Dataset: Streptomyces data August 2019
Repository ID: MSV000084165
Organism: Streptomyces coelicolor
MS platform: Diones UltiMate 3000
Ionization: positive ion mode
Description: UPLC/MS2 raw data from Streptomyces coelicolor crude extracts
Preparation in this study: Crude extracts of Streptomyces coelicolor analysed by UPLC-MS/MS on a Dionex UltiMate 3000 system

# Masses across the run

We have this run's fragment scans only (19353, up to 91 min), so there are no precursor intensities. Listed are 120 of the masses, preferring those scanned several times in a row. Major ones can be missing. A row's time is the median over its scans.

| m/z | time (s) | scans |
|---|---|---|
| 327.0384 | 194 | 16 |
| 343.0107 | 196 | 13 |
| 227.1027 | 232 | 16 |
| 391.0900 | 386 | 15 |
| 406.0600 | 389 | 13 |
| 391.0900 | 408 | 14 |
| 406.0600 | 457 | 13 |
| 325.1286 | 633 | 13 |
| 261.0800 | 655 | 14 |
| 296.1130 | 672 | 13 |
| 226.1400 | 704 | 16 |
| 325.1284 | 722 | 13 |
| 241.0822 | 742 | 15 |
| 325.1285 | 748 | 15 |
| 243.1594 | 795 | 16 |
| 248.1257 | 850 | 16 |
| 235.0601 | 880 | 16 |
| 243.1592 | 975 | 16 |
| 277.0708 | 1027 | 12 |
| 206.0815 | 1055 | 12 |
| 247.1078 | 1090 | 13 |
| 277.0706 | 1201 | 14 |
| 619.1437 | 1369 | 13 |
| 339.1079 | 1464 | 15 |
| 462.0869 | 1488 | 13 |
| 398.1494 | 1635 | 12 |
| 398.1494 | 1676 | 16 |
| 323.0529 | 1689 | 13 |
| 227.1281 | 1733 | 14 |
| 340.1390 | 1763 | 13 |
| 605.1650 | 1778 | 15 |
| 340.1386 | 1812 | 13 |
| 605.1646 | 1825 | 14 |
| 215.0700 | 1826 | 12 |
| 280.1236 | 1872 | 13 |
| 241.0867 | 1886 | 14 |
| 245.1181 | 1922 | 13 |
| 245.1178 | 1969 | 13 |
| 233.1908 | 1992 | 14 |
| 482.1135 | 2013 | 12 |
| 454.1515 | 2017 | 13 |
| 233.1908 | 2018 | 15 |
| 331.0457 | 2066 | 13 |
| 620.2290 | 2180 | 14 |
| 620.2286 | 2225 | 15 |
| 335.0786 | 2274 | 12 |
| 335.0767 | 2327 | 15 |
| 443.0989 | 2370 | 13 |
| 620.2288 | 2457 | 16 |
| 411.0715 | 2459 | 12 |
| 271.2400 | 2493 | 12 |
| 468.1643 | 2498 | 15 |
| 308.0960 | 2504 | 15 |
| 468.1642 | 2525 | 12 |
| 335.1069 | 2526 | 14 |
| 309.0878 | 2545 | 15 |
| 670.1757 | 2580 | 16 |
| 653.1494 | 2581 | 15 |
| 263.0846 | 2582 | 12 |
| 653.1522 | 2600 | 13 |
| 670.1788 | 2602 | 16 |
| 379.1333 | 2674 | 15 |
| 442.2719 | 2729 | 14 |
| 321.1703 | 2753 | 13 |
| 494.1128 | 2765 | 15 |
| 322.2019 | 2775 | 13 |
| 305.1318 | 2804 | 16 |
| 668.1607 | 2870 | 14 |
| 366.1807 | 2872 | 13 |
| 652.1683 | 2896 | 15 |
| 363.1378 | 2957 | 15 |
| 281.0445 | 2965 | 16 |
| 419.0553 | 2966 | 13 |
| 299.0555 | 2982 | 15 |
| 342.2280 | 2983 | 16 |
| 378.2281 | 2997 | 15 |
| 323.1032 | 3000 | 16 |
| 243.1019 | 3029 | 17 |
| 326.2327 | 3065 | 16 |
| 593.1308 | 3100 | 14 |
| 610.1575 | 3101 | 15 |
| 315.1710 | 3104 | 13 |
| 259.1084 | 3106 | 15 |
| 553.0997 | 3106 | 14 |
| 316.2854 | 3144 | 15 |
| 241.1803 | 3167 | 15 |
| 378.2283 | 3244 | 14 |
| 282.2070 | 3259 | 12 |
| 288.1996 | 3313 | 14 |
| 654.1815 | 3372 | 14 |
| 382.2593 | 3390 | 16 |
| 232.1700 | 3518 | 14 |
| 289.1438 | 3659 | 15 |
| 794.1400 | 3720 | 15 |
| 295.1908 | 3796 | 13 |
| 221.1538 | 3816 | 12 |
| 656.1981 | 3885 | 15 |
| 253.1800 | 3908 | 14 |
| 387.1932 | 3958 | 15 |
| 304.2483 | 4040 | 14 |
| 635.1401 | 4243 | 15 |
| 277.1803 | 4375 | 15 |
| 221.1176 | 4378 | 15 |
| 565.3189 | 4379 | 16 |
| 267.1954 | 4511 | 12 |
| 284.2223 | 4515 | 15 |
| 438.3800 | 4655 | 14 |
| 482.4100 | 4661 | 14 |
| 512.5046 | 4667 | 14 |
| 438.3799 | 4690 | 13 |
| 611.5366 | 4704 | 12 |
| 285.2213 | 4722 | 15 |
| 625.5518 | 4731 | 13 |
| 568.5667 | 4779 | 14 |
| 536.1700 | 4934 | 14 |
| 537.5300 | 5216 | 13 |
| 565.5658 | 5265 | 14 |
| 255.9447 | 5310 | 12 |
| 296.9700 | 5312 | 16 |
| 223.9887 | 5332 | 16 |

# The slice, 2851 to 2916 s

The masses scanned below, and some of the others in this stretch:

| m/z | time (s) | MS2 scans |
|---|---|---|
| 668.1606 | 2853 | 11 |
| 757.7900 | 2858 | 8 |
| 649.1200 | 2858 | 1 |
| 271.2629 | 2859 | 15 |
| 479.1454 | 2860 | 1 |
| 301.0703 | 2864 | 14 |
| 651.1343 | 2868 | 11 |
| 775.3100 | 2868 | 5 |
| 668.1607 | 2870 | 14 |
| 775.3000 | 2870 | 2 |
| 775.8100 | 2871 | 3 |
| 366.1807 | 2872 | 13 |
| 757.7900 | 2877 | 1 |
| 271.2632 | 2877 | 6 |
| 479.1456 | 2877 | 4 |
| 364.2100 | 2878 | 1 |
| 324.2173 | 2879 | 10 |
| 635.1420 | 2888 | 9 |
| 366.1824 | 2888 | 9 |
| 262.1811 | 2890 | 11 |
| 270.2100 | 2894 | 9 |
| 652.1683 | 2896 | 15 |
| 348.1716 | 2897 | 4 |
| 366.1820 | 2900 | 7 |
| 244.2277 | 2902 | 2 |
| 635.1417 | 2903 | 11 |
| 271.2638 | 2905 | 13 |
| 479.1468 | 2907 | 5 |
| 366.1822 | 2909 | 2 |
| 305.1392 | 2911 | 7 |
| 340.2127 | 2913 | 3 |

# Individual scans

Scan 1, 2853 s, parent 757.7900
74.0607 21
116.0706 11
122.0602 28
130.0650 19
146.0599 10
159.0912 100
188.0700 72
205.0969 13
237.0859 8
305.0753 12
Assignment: Small ions: 159.0912 C10H11N2+, 130.0650 C9H8N+, 122.0602 C7H8NO+, 116.0706 C5H10NO2+, 74.0607 C3H8NO+.

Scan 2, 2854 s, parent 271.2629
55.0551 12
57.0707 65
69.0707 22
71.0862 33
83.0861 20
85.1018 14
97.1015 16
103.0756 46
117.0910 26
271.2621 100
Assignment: Peaks explained: 103.0756 C5H11O2+, 71.0862 C5H11+, 57.0707 C4H9+. C17H35O2+; most likely C17H34O2 as [M+H]+. No structure assigned. Class: Fatty Acyls.
Candidates for C17H34O2 [M+H]+, with the chance of each: Methyl hexadecanoate, CCCCCCCCCCCCCCCC(=O)OC (0.38); not listed (0.62)

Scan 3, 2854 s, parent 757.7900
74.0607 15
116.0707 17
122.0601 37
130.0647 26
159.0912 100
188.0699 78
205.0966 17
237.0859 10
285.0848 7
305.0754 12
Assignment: Small ions: 159.0912 C10H11N2+, 130.0647 C9H8N+, 122.0601 C7H8NO+, 116.0707 C5H10NO2+, 74.0607 C3H8NO+.

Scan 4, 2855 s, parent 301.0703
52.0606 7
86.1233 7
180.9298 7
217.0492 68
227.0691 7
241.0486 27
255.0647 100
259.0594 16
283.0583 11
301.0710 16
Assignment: Fragments: 283.0583 C16H11O5+, 259.0594 C14H11O5+, 255.0647 C15H11O4+, 241.0486 C14H9O4+, 227.0691 C14H11O3+, 217.0492 C12H9O4+. Ion formula C16H13O6+; adduct and structure open.

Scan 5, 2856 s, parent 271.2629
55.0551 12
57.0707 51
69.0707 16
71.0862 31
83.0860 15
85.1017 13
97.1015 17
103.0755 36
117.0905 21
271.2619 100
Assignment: C17H35O2+; most likely C17H34O2 as [M+H]+. No structure assigned. Class: Fatty Acyls.
Candidates for C17H34O2 [M+H]+, with the chance of each: Methyl hexadecanoate, CCCCCCCCCCCCCCCC(=O)OC (0.38); not listed (0.62)

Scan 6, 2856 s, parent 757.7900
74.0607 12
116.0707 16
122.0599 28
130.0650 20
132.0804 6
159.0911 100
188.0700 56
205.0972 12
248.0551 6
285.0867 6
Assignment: Small ions: 159.0911 C10H11N2+, 132.0804 C9H10N+, 130.0650 C9H8N+, 116.0707 C5H10NO2+, 74.0607 C3H8NO+.

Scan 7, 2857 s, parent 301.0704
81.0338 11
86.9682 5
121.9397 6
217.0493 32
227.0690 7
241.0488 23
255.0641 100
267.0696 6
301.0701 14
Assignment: Fragments: 255.0641 C15H11O4+, 241.0488 C14H9O4+, 217.0493 C12H9O4+, 81.0338 C5H5O+. Ion formula C16H13O6+; adduct and structure open.

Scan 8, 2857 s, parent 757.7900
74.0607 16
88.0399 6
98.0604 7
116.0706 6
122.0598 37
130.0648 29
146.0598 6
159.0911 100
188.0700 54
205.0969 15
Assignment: Small ions: 159.0911 C10H11N2+, 130.0648 C9H8N+, 116.0706 C5H10NO2+, 98.0604 C5H8NO+, 74.0607 C3H8NO+.

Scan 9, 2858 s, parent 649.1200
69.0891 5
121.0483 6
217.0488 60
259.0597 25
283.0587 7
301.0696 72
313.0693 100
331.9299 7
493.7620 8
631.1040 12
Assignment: Ranked ion formulas (unconfirmed): C32H25O15+, score 0.78. The first would be C32H24O15 as [M+H]+.

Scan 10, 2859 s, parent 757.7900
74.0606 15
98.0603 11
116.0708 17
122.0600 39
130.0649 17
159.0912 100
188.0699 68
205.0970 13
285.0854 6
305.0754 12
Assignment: Small ions: 159.0912 C10H11N2+, 130.0649 C9H8N+, 122.0600 C7H8NO+, 116.0708 C5H10NO2+, 74.0606 C3H8NO+.

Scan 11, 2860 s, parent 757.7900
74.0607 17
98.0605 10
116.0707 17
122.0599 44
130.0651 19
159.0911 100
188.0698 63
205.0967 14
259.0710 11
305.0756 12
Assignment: Small ions: 159.0911 C10H11N2+, 130.0651 C9H8N+, 122.0599 C7H8NO+, 116.0707 C5H10NO2+, 74.0607 C3H8NO+.

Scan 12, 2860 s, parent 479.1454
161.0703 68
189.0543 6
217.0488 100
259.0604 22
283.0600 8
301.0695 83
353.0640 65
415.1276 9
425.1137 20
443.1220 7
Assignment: Ranked ion formulas (unconfirmed): C25H23N2O8+, score 0.14. Precursor loses 3 H2O to 425.1137.

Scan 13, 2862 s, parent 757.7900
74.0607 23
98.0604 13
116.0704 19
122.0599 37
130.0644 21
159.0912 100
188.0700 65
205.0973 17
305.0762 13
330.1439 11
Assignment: Small ions: 159.0912 C10H11N2+, 130.0644 C9H8N+, 116.0704 C5H10NO2+, 98.0604 C5H8NO+, 74.0607 C3H8NO+.

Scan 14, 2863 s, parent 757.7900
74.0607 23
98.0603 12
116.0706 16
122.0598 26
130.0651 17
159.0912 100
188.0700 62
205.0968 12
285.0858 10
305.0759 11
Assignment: Small ions: 159.0912 C10H11N2+, 130.0651 C9H8N+, 116.0706 C5H10NO2+, 98.0603 C5H8NO+, 74.0607 C3H8NO+.

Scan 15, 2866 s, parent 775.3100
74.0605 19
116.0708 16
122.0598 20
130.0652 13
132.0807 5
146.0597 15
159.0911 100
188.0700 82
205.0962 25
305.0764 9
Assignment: Tentative composition C42H43N6O9+.

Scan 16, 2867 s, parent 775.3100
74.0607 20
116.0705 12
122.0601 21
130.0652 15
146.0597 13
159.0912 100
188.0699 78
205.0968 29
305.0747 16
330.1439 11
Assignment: Fragments: 205.0968 C11H13N2O2+, 188.0699 C11H10NO2+, 159.0912 C10H11N2+. Tentative composition C42H43N6O9+.

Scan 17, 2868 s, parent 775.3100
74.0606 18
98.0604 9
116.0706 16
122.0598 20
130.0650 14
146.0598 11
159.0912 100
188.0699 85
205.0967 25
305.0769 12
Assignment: Assigned product ions: 205.0967 C11H13N2O2+, 188.0699 C11H10NO2+, 159.0912 C10H11N2+, 122.0598 C7H8NO+. Tentative composition C42H43N6O9+.

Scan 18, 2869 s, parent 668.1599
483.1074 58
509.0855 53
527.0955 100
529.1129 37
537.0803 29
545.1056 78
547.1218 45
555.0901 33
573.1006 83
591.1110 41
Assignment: Assigned product ions: 573.1006 C30H21O12+, 547.1218 C29H23O11+, 545.1056 C29H21O11+, 527.0955 C29H19O10+, 509.0855 C29H17O9+, 483.1074 C28H19O8+. C32H30NO15+; most likely C32H26O15 as [M+NH4]+. No structure assigned.

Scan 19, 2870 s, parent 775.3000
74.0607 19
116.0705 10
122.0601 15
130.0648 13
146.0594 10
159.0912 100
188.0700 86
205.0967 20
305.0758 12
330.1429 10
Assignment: Small ions: 159.0912 C10H11N2+, 130.0648 C9H8N+, 122.0601 C7H8NO+, 116.0705 C5H10NO2+, 74.0607 C3H8NO+.

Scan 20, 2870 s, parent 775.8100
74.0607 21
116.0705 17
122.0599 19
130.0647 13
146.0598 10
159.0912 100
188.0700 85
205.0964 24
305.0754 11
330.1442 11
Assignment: Small ions: 159.0912 C10H11N2+, 130.0647 C9H8N+, 116.0705 C5H10NO2+, 74.0607 C3H8NO+.

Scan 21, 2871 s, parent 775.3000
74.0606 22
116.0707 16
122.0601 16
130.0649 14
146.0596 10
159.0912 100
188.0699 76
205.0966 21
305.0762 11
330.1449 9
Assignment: Small ions: 159.0912 C10H11N2+, 130.0649 C9H8N+, 122.0601 C7H8NO+, 116.0707 C5H10NO2+, 74.0606 C3H8NO+.

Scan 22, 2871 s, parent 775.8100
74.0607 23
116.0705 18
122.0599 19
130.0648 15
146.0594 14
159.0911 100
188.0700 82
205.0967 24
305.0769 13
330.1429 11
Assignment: Small ions: 159.0911 C10H11N2+, 130.0648 C9H8N+, 116.0705 C5H10NO2+, 74.0607 C3H8NO+.

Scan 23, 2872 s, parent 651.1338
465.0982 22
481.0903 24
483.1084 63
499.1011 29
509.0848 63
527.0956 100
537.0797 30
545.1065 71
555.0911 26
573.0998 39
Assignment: C32H27O15+; most likely C32H26O15 as [M+H]+. No structure assigned.

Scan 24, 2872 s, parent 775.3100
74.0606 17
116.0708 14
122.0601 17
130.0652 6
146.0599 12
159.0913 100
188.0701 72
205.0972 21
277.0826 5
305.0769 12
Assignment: Fragments: 205.0972 C11H13N2O2+, 188.0701 C11H10NO2+, 159.0913 C10H11N2+, 122.0601 C7H8NO+, 116.0708 C5H10NO2+, 74.0606 C3H8NO+. Tentative composition C42H43N6O9+.

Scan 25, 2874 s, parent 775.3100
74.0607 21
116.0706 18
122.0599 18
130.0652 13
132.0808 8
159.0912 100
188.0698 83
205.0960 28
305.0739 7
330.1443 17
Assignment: Peaks explained: 205.0960 C11H13N2O2+, 188.0698 C11H10NO2+, 159.0912 C10H11N2+, 122.0599 C7H8NO+, 116.0706 C5H10NO2+, 74.0607 C3H8NO+. Tentative composition C42H43N6O9+.

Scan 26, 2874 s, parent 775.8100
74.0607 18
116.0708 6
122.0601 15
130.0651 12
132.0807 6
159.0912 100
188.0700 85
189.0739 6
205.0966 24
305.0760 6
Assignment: Small ions: 159.0912 C10H11N2+, 130.0651 C9H8N+, 122.0601 C7H8NO+, 116.0708 C5H10NO2+, 74.0607 C3H8NO+.

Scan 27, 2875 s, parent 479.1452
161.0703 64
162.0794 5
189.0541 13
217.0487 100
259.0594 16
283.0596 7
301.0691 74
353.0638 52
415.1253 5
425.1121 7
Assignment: Ranked ion formulas (unconfirmed): C25H23N2O8+, score 0.10.

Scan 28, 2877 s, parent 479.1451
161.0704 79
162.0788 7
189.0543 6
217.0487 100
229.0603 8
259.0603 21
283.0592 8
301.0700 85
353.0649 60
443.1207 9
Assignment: Ranked ion formulas (unconfirmed): C25H23N2O8+, score 0.13.

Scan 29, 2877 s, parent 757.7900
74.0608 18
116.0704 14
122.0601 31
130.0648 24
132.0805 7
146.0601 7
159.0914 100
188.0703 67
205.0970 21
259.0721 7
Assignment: Small ions: 159.0914 C10H11N2+, 130.0648 C9H8N+, 122.0601 C7H8NO+, 116.0704 C5H10NO2+, 74.0608 C3H8NO+.

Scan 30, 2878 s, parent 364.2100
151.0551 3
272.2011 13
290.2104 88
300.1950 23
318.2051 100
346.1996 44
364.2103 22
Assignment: Assigned ions: 346.1996 C20H28NO4+, 318.2051 C19H28NO3+, 300.1950 C19H26NO2+, 290.2104 C18H28NO2+. C20H30NO5+; most likely C20H29NO5 as [M+H]+. No structure assigned.
Candidates for C20H29NO5 [M+H]+, with the chance of each: CCCCCCCCCCCC1=C(O)C(=O)C2=C(NC(C(=O)O)C2)C1=O (in silico) (0.16); not listed (0.84)

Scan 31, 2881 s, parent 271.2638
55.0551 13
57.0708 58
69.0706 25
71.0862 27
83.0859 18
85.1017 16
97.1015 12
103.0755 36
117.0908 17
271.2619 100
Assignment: Assigned product ions: 103.0755 C5H11O2+, 71.0862 C5H11+, 69.0706 C5H9+. C17H35O2+; most likely C17H34O2 as [M+H]+. No structure assigned. Class: Fatty Acyls.
Candidates for C17H34O2 [M+H]+, with the chance of each: Methyl hexadecanoate, CCCCCCCCCCCCCCCC(=O)OC (0.38); not listed (0.62)

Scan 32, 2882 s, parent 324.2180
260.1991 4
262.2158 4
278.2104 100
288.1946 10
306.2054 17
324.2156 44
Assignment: Ion formula C18H30NO4+; adduct and structure open.

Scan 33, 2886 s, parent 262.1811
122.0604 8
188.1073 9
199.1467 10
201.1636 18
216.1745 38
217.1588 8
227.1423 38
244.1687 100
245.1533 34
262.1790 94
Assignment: Ion formula C16H24NO2+; adduct and structure open.

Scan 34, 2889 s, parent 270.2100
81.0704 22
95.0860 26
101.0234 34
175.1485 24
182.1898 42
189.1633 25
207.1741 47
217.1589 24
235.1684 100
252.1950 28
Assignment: Unassigned.

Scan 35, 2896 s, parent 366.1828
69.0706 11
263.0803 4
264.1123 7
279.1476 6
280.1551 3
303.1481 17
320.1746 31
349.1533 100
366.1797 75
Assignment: C21H24N3O3+; most likely C21H23N3O3 as [M+H]+. No structure assigned.

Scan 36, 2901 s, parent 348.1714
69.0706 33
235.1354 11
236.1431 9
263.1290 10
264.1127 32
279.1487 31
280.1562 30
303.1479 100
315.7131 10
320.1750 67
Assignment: Elutes with scan 35, and the two masses fit one molecule, C21H23N3O3, as [M+H]+ there and [M+H-H2O]+ here. That would make the ion C21H22N3O2+.

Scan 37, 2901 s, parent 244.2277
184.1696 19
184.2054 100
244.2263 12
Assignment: C14H30NO2+; most likely C14H29NO2 as [M+H]+. No structure assigned.
Candidates for C14H29NO2 [M+H]+, with the chance of each: 3-aminotetradecanoic acid, CCCCCCCCCCCC(N)CC(=O)O (0.08); Clavaminol f, CCCCCCCCCC(OC(C)=O)C(C)N (0.03); not listed (0.89)

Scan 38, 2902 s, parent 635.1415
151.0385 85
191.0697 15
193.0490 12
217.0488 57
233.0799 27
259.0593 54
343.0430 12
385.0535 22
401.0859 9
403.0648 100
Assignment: Fragment formulas: 403.0648 C19H15O10+, 259.0593 C14H11O5+, 217.0488 C12H9O4+, 151.0385 C8H7O3+. C32H27O14+; most likely C32H26O14 as [M+H]+. No structure assigned.

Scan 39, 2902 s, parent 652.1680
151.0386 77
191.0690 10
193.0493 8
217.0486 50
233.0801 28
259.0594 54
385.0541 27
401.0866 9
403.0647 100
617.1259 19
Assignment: Assigned product ions: 403.0647 C19H15O10+, 259.0594 C14H11O5+, 217.0486 C12H9O4+, 151.0386 C8H7O3+. C32H30NO14+; most likely C32H26O14 as [M+NH4]+. No structure assigned.

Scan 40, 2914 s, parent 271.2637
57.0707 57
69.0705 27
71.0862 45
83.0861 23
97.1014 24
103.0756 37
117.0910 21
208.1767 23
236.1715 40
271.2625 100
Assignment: C17H35O2+; most likely C17H34O2 as [M+H]+. No structure assigned. Class: Fatty Acyls.
Candidates for C17H34O2 [M+H]+, with the chance of each: Methyl hexadecanoate, CCCCCCCCCCCCCCCC(=O)OC (0.37); not listed (0.63)

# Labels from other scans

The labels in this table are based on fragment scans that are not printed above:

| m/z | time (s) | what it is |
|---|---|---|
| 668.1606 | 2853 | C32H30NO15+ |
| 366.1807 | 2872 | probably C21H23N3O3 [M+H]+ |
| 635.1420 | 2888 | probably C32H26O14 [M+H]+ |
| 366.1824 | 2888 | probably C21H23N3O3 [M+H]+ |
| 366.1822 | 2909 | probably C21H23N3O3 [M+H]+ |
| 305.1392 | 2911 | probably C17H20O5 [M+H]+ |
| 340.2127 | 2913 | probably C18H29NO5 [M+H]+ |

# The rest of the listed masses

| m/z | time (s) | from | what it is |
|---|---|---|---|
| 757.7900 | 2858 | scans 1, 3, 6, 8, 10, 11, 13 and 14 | not assigned |
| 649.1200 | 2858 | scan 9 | not assigned |
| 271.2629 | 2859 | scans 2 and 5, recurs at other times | probably C17H34O2 [M+H]+ (perhaps background, or a peak's tail) |
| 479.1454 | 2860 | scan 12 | not assigned |
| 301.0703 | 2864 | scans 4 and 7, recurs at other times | C16H13O6+ (perhaps background, or a peak's tail) |
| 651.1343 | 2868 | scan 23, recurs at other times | probably C32H26O15 [M+H]+ (perhaps background, or a peak's tail) |
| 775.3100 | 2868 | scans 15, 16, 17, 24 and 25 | tentatively C42H43N6O9+ |
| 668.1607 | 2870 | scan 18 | probably C32H26O15 [M+NH4]+ |
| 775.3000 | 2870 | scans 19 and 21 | not assigned |
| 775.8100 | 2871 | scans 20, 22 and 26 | not assigned |
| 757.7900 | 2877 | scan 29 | not assigned |
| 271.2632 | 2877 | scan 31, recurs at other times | probably C17H34O2 [M+H]+ (perhaps background, or a peak's tail) |
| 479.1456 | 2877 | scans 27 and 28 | not assigned |
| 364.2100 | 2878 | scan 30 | probably C20H29NO5 [M+H]+ |
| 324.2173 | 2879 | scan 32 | C18H30NO4+ |
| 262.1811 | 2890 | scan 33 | C16H24NO2+ |
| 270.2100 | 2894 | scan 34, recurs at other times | not assigned (perhaps background, or a peak's tail) |
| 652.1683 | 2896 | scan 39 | probably C32H26O14 [M+NH4]+ |
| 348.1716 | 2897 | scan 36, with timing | probably [M+H-H2O]+ of the molecule that gives 366.1820 (C21H23N3O3) |
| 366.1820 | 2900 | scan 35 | probably C21H23N3O3 [M+H]+ |
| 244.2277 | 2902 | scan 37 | probably C14H29NO2 [M+H]+ |
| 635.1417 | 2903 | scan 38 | probably C32H26O14 [M+H]+ |
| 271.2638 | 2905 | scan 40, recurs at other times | probably C17H34O2 [M+H]+ (perhaps background, or a peak's tail) |
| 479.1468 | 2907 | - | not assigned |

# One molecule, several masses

- At 2900 s, 2 masses probably come from one molecule, C21H23N3O3: 366.1820 [M+H]+ and 348.1716 [M+H-H2O]+.